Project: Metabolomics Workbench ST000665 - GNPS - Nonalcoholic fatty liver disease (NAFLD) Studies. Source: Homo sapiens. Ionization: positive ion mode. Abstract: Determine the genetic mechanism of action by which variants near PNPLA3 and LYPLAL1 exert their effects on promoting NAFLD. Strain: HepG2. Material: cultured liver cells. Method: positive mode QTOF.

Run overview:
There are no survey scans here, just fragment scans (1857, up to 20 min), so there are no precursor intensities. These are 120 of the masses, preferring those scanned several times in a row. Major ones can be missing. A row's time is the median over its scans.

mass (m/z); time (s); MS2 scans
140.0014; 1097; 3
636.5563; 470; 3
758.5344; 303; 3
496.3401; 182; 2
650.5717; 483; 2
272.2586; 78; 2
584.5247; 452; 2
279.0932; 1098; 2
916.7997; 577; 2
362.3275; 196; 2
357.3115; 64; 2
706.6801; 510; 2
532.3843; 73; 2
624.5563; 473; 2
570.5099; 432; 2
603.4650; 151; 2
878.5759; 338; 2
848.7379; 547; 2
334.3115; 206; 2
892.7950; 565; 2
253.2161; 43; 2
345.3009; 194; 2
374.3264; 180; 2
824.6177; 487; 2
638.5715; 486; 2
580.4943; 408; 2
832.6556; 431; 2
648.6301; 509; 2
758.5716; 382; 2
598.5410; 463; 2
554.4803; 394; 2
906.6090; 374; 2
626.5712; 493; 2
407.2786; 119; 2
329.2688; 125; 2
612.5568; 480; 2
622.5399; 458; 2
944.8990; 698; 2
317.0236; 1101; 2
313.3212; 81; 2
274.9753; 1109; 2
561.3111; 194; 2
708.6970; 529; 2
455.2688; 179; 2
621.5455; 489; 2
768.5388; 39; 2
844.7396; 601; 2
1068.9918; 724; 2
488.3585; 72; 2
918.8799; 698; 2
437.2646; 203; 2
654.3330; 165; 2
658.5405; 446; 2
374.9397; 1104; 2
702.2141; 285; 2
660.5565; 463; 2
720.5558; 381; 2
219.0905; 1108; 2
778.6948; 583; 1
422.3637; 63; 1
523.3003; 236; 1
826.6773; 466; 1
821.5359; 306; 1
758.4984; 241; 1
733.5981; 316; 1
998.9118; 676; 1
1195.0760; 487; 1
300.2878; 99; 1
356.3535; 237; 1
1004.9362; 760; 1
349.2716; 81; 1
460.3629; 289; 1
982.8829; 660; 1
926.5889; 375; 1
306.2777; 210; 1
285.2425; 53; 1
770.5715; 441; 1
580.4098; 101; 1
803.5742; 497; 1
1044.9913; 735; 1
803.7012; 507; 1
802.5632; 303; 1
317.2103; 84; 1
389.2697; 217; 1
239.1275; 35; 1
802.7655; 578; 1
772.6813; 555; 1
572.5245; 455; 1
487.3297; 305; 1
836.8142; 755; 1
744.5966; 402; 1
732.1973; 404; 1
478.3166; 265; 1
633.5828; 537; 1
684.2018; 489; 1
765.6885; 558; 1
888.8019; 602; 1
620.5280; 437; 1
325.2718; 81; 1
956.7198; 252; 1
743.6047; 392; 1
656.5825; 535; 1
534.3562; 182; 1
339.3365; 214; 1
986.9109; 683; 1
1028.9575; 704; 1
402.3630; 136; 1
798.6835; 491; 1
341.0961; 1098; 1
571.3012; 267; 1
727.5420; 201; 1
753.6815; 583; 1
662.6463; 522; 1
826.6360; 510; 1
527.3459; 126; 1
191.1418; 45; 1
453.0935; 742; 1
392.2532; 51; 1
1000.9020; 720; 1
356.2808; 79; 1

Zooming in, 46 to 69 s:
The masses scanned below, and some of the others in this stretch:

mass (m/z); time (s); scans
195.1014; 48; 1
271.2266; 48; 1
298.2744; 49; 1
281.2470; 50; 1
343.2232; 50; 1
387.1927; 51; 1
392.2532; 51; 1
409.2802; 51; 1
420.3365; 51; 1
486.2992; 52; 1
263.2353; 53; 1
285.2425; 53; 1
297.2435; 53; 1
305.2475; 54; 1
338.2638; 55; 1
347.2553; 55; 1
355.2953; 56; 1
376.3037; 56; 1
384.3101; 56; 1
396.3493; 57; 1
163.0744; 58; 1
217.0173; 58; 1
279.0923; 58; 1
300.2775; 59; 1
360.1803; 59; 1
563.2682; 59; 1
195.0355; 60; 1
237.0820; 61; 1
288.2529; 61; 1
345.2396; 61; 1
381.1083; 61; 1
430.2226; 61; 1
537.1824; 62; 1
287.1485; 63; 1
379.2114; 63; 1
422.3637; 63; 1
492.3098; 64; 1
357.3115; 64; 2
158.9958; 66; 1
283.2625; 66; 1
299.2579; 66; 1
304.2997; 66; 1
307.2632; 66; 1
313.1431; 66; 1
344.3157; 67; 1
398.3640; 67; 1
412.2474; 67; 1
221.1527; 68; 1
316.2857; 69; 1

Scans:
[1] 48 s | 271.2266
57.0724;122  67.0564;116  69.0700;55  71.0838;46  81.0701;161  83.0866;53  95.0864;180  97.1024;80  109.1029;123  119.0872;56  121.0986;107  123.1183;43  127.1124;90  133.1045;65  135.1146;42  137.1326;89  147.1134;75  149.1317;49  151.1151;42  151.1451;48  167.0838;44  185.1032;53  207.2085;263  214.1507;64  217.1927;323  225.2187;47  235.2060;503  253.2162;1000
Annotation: C16H31O3+; most likely C16H30O3 as [M+H]+. No structure assigned.
Candidates for C16H30O3 [M+H]+, with the chance of each:
- 0.08 8-Oxohexadecanoic acid, CCCCCCCCC(=O)CCCCCCC(=O)O
- 0.05 4-keto palmitic acid, CCCCCCCCCCCCC(=O)CCC(=O)O
- 0.03 9-Oxohexadecanoic acid, CCCCCCCC(=O)CCCCCCCC(=O)O
- 0.84 none of these
Assigned peaks:
- 253.2162: C16H29O2+ (H2O lost)
- 235.2060: C16H27O+ (2 H2O lost)
- 149.1317: C11H17+
- 137.1326: C10H17+
- 127.1124: C8H15O+
- 123.1183: C9H15+
- 97.1024: C7H13+
- 95.0864: C7H11+
- 83.0866: C6H11+
- 81.0701: C6H9+
- 69.0700: C5H9+

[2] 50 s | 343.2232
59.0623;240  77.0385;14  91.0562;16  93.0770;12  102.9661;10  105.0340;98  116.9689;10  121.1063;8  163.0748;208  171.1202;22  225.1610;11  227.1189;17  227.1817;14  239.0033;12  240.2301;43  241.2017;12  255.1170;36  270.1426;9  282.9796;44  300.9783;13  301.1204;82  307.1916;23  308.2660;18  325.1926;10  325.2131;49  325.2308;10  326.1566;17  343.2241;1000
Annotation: Tentative composition C20H32NaO3+. A better scan would help confirm this.

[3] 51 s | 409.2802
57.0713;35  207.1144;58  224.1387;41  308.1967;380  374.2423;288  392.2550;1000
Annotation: Tentative composition C21H37N4O4+.
Candidates for C21H33N3O4 [M+NH4]+, with the chance of each:
- 0.17 CC(C)(C)C(=O)Nc1cc(NC(=O)C(C)(C)C)c(O)c(NC(=O)C(C)(C)C)c1 (in silico)
- 0.83 none of these
Assigned peaks:
- 392.2550: C21H34N3O4+ (NH3 lost)
- 374.2423: C21H32N3O3+ (H2O + NH3 lost)
- 308.1967: C16H26N3O3+
- 224.1387: C11H18N3O2+
- 207.1144: C11H15N2O2+

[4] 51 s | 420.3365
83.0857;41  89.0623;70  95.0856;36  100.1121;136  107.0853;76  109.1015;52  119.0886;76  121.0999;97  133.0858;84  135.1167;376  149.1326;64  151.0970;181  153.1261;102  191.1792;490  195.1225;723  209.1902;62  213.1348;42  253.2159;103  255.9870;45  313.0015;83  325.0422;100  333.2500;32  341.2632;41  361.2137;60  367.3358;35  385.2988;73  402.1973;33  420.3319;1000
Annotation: C22H46NO6+; most likely C22H42O6 as [M+NH4]+. No structure assigned.
Assigned peaks:
- 420.3319: precursor
- 385.2988: C22H41O5+ (H2O + NH3 lost)
- 209.1902: C14H25O+
- 195.1225: C8H19O5+
- 191.1792: C14H23+
- 151.0970: C6H15O4+
- 149.1326: C11H17+
- 135.1167: C10H15+
- 109.1015: C8H13+
- 107.0853: C8H11+
- 95.0856: C7H11+
- 83.0857: C6H11+

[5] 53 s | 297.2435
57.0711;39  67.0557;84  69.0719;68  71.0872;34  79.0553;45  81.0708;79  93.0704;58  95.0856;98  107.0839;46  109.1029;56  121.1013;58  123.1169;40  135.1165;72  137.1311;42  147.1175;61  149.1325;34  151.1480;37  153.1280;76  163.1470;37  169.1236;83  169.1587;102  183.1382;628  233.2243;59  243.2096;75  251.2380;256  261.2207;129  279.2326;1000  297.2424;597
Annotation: C18H33O3+; most likely C18H32O3 as [M+H]+. No structure assigned.
Assigned peaks:
- 297.2424: precursor
- 279.2326: C18H31O2+ (H2O lost)
- 261.2207: C18H29O+ (2 H2O lost)
- 251.2380: C17H31O+ (CH2O2 lost)
- 243.2096: C18H27+ (3 H2O lost)
- 183.1382: C11H19O2+
- 169.1587: C11H21O+
- 169.1236: C10H17O2+
- 153.1280: C10H17O+
- 147.1175: C11H15+
- 135.1165: C10H15+
- 121.1013: C9H13+
- 95.0856: C7H11+
- 93.0704: C7H9+
- 81.0708: C6H9+
- 79.0553: C6H7+
- 67.0557: C5H7+

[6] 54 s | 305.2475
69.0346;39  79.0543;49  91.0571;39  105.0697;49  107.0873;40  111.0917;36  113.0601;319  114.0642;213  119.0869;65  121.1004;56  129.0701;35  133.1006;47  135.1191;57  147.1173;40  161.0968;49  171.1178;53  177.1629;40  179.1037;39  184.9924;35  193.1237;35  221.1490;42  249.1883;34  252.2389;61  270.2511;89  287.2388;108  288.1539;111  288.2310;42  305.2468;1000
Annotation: Composition C20H33O2+; not identified further.
Assigned peaks:
- 305.2468: precursor
- 287.2388: C20H31O+ (H2O lost)
- 193.1237: C12H17O2+
- 177.1629: C13H21+
- 161.0968: C11H13O+
- 147.1173: C11H15+
- 133.1006: C10H13+
- 129.0701: C10H9+
- 121.1004: C9H13+
- 119.0869: C9H11+
- 113.0601: C6H9O2+
- 105.0697: C8H9+
- 79.0543: C6H7+
- 69.0346: C4H5O+

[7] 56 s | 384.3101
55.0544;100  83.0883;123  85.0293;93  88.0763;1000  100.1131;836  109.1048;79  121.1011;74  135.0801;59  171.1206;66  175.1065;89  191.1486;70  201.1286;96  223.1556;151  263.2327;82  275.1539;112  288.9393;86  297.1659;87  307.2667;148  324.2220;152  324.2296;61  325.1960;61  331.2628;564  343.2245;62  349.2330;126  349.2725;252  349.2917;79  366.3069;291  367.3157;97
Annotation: Candidate ion formulas, none certain: C22H42NO4+, score 0.71. If right, neutral C22H41NO4, [M+H]+. Under C22H42NO4+: assigned product ions: 349.2725 C22H37O3+, 331.2628 C22H35O2+, 201.1286 C14H17O+, 135.0801 C9H11O+, 121.1011 C9H13+, 100.1131 C6H14N+, 88.0763 C4H10NO+, 85.0293 C4H5O2+, 55.0544 C4H7+. Mass differences fit H2O + NH3 to 349.2725.

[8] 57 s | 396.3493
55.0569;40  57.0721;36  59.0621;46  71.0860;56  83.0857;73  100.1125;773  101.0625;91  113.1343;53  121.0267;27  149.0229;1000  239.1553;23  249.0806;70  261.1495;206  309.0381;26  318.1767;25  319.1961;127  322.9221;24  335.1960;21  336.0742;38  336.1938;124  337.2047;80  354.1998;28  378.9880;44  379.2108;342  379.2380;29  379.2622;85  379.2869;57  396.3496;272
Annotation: Fragments with one fitting formula: 100.1125 C6H14N+, 83.0857 C6H11+, 71.0860 C5H11+.

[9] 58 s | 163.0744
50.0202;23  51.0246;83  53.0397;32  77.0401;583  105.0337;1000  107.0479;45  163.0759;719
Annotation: Composition C10H11O2+; not identified further.
Candidates, with the chance of each:
- 0.32 Allyl benzoate, C=CCOC(=O)c1ccccc1 as [M+H]+
- 0.07 Benzoylacetone, CC(=O)CC(=O)c1ccccc1 as [M+H]+
- 0.04 cyclopropyl benzoate, O=C(OC1CC1)c1ccccc1 as [M+H]+
- 0.03 3-hydroxypropyl benzoate, O=C(OCCCO)c1ccccc1 as [M+H-H2O]+
- 0.03 2-hydroxypropyl benzoate, CC(O)COC(=O)c1ccccc1 as [M+H-H2O]+
- 0.51 none of these
Assigned peaks:
- 163.0759: precursor
- 105.0337: C7H5O+ (C3H6O lost)
- 77.0401: C6H5+ (C4H6O2 lost)

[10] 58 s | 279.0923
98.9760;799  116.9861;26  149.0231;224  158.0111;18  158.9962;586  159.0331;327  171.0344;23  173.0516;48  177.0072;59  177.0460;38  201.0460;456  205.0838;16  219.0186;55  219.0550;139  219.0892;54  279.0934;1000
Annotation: Likely metal adduct ion.

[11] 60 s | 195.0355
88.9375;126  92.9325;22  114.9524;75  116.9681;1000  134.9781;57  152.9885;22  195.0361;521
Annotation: Likely inorganic or metal-containing ion.

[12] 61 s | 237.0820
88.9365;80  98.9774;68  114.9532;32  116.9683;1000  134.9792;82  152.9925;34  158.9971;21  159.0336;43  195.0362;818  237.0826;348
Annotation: Likely inorganic or metal-containing ion.

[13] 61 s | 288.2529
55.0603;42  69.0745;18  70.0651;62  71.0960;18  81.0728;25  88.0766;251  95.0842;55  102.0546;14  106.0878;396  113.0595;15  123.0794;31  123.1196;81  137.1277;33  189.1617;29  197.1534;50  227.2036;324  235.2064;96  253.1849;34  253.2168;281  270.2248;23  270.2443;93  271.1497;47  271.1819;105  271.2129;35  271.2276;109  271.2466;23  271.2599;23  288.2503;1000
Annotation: Mass differences fit NH3 to 271.2276, H2O to 270.2443, H2O + NH3 to 253.2168. Fragments with one fitting formula: 106.0878 C4H12NO2+, 88.0766 C4H10NO+, 70.0651 C4H8N+. Often a marker: 70.0651 (proline immonium); isomers are possible.

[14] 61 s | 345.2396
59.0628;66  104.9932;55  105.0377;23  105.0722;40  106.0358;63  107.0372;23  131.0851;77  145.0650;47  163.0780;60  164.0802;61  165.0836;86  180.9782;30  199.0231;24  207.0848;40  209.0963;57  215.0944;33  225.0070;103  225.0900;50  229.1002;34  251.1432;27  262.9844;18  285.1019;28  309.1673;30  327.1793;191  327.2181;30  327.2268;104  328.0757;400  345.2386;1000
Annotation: Tentative composition C20H34NaO3+. This ion alone may not settle the call.

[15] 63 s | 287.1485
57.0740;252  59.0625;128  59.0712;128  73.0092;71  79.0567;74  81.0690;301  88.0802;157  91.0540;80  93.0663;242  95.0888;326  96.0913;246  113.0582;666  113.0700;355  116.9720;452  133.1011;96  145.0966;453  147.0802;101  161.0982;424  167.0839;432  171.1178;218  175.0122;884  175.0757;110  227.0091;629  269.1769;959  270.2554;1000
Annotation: Fragments with one fitting formula: 171.1178 C13H15+, 145.0966 C6H13N2O2+.

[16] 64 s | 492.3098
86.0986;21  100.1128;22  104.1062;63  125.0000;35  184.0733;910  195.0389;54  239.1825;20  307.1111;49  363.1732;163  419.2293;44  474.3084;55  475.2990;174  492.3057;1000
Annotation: Fragments are those of a lysophosphatidylcholine. Mass fits LPC 16:2, C24H46NO7P, as [M+H]+.
Assigned peaks:
- 492.3057: precursor
- 184.0733: C5H15NO4P+
- 104.1062: C5H14NO+

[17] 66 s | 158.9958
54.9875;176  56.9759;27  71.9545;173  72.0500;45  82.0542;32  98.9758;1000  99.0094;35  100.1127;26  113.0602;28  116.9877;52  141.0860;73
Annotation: Likely inorganic or metal-containing ion.

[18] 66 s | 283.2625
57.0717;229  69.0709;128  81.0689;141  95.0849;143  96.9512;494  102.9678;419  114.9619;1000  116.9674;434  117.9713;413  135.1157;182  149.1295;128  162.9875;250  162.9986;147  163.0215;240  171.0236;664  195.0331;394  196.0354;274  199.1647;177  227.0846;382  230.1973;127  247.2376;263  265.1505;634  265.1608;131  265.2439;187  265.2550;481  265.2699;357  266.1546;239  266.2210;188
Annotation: Tentative composition C18H35O2+. Possibly formed in the source. Some main peaks are unassigned, so the spectrum may be mixed.

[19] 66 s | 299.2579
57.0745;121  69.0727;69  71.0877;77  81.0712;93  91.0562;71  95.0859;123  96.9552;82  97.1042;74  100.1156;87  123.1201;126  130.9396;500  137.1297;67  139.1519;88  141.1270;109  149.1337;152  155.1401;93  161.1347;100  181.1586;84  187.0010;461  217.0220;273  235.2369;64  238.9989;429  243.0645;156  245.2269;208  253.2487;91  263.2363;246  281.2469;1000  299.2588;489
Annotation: C18H35O3+; most likely C18H34O3 as [M+H]+. No structure assigned.

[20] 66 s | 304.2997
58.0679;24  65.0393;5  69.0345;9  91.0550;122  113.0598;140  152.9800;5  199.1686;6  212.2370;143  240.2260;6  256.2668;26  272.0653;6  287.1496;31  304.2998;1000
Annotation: [M]+ of C21H38N: Benzododecinium, CCCCCCCCCCCC[N+](C)(C)Cc1ccccc1, or an isomer much like it. Class: Benzene and substituted derivatives. A better scan would help confirm this.
Assigned peaks:
- 304.2998: precursor
- 212.2370: C14H30N+ (C7H8 lost)
- 91.0550: C7H7+

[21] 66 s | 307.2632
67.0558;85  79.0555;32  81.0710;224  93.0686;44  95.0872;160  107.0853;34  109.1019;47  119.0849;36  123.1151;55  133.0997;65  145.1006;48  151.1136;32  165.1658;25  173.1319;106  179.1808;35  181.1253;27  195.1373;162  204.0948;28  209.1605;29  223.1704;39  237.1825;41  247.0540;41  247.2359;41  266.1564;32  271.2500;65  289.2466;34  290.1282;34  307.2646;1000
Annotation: Composition C20H35O2+; not identified further.

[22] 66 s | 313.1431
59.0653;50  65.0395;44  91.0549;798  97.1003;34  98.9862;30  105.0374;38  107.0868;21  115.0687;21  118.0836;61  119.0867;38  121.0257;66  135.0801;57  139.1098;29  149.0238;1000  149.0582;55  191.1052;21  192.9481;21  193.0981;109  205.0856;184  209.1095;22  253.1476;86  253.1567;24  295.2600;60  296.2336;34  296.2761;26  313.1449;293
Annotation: Likely Benzyl butyl phthalate, CCCCOC(=O)c1ccccc1C(=O)OCc1ccccc1 or a close isomer (C19H20O4, [M+H]+). Class: Benzene and substituted derivatives.
Candidates for C19H20O4 [M+H]+, with the chance of each:
- 0.43 Benzyl butyl phthalate, CCCCOC(=O)c1ccccc1C(=O)OCc1ccccc1
- 0.57 none of these
Assigned peaks:
- 313.1449: precursor
- 205.0856: C12H13O3+
- 149.0238: C8H5O3+
- 135.0801: C9H11O+
- 91.0549: C7H7+
- 65.0395: C5H5+

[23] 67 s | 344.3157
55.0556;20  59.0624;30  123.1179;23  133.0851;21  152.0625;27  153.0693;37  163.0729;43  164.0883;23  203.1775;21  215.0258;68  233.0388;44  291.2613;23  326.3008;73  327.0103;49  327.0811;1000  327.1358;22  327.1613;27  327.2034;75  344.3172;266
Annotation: Tentative composition C20H42NO3+. The call may need more than this one scan. Some main peaks are unassigned, so the spectrum may be mixed.

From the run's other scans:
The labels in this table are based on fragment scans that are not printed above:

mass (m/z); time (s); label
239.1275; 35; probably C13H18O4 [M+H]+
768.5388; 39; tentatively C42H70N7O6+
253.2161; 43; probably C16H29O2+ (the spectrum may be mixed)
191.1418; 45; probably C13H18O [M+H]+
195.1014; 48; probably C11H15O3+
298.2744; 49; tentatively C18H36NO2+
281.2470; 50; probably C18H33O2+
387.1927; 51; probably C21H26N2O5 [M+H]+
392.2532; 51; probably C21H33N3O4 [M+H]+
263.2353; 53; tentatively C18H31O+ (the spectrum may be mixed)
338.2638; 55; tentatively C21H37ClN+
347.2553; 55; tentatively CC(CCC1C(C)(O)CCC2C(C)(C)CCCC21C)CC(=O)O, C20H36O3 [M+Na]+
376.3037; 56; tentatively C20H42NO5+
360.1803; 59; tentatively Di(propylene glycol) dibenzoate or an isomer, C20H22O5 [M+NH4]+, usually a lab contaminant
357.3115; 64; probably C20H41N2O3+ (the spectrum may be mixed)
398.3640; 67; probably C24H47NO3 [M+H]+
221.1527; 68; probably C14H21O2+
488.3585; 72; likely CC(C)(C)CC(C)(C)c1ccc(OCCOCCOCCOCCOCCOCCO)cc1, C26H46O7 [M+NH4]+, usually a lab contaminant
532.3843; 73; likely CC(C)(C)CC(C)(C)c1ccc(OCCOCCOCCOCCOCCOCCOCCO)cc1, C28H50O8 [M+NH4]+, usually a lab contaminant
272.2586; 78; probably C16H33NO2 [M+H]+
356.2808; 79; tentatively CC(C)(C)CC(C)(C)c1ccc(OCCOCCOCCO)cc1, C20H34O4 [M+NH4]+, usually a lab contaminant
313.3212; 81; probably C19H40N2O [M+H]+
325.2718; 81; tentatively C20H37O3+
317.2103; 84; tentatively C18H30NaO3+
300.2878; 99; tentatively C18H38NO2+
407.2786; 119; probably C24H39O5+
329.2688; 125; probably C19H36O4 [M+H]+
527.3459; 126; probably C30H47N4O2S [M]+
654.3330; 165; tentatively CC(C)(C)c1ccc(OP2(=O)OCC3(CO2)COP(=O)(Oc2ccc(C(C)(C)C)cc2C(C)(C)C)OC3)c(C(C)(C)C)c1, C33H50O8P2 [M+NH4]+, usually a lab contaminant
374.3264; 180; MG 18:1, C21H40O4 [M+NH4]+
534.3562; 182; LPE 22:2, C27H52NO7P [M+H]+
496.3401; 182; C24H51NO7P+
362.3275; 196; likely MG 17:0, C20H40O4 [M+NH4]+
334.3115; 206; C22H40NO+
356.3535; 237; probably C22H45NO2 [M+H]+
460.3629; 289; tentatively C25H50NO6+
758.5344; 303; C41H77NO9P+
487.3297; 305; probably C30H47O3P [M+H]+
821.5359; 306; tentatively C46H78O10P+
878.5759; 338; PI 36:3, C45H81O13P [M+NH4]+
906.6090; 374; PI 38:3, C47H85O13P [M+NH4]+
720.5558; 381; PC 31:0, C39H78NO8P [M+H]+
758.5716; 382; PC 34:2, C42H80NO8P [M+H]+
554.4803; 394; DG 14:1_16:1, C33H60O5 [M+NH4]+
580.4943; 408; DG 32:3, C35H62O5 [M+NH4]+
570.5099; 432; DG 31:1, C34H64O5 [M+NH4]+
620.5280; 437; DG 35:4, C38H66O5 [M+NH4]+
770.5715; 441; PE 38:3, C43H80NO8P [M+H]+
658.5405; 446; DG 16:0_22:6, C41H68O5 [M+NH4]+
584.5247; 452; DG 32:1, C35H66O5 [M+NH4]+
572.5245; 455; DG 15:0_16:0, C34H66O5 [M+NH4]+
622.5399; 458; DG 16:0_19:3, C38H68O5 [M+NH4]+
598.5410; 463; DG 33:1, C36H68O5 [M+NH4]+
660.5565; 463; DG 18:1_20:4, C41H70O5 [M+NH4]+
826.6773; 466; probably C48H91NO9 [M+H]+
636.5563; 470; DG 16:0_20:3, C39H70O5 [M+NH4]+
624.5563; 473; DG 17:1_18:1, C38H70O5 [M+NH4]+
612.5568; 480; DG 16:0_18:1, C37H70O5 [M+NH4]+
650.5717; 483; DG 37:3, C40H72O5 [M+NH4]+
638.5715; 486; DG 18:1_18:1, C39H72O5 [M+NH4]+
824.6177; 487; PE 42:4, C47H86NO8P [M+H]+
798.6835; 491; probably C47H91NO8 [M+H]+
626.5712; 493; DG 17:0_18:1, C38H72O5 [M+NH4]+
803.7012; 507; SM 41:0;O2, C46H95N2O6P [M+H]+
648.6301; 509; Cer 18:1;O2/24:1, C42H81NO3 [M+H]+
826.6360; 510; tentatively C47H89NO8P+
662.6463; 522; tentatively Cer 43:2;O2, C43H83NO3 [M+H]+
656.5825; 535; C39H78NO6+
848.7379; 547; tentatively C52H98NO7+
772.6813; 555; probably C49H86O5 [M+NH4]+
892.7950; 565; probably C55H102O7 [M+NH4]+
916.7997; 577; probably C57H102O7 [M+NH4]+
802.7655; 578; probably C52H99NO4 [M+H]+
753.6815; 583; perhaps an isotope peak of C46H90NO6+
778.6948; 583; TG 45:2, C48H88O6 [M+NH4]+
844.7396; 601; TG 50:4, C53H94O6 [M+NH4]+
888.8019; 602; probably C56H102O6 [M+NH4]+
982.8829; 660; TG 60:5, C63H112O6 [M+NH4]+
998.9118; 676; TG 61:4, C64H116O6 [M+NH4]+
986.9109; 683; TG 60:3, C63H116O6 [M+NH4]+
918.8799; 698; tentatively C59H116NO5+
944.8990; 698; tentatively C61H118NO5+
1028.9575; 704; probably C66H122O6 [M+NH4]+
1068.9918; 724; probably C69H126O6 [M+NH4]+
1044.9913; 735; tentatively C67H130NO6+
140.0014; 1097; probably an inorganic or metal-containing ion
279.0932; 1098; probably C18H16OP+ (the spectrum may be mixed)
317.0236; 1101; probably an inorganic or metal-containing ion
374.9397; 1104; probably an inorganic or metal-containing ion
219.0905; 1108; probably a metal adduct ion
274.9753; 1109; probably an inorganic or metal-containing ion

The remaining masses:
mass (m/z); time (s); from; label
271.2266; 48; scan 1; probably C16H30O3 [M+H]+
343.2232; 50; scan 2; tentatively C20H32NaO3+
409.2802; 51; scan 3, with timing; probably [M+NH4]+ of the molecule that gives 392.2532 (C21H33N3O4)
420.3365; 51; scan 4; probably C22H42O6 [M+NH4]+
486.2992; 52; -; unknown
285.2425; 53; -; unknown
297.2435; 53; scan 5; probably C18H32O3 [M+H]+
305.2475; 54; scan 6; C20H33O2+
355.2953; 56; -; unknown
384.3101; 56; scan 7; unknown
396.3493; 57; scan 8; unknown
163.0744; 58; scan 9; C10H11O2+
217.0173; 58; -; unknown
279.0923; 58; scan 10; probably a metal adduct ion
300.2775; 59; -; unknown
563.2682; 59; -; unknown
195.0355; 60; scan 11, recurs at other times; probably an inorganic or metal-containing ion (perhaps background, or a peak's tail)
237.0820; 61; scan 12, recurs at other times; probably an inorganic or metal-containing ion (perhaps background, or a peak's tail)
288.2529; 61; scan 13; unknown
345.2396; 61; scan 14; tentatively C20H34NaO3+
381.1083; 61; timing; probably [M+K]+ of the molecule that gives 360.1803 (tentatively Di(propylene glycol) dibenzoate or an isomer), usually a lab contaminant
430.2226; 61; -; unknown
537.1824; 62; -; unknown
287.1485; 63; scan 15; unknown
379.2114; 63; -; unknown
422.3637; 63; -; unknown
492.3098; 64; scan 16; LPC 16:2, C24H46NO7P [M+H]+
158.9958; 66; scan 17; probably an inorganic or metal-containing ion
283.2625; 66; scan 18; tentatively C18H35O2+ (the spectrum may be mixed)
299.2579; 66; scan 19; probably C18H34O3 [M+H]+
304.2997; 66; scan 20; likely Benzododecinium or an isomer, C21H38N [M]+, usually a lab contaminant
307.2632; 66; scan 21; probably C20H35O2+
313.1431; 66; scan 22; likely Benzyl butyl phthalate or an isomer, C19H20O4 [M+H]+, usually a lab contaminant
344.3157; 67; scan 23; tentatively C20H42NO3+ (the spectrum may be mixed)
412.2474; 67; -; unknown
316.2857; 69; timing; probably [M+NH4]+ of the molecule that gives 299.2579 (C18H34O3)
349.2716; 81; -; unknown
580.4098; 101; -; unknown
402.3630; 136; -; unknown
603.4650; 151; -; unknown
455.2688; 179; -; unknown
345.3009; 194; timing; probably [M+H]+ of the molecule that gives 362.3275 (likely MG 17:0)
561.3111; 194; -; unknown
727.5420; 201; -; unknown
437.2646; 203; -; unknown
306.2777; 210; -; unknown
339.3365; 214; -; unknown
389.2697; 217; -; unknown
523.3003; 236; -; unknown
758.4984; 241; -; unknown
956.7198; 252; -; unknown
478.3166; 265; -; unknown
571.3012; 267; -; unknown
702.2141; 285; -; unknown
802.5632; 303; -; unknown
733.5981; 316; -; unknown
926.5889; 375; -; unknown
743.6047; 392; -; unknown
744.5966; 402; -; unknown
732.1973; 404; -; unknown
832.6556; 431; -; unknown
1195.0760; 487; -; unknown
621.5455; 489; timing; probably [M+H]+ of the molecule that gives 638.5715 (DG 18:1_18:1)
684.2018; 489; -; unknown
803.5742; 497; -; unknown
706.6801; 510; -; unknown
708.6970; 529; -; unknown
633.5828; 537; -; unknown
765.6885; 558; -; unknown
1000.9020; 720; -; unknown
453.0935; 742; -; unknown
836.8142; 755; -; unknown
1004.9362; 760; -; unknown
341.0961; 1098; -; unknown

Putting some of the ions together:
- At 51 s, 2 masses probably come from one molecule, C21H33N3O4: 392.2532 [M+H]+ and 409.2802 [M+NH4]+.
- At 59 s, 2 masses probably come from one molecule, tentatively Di(propylene glycol) dibenzoate or an isomer (C20H22O5), usually a lab contaminant: 360.1803 [M+NH4]+ and 381.1083 [M+K]+.
- At 66 s, 2 masses probably come from one molecule, C18H34O3: 299.2579 [M+H]+ and 316.2857 [M+NH4]+.
- At 196 s, 2 masses probably come from one molecule, likely MG 17:0 (C20H40O4): 362.3275 [M+NH4]+ and 345.3009 [M+H]+.
- At 486 s, 2 masses probably come from one molecule, DG 18:1_18:1 (C39H72O5): 638.5715 [M+NH4]+ and 621.5455 [M+H]+.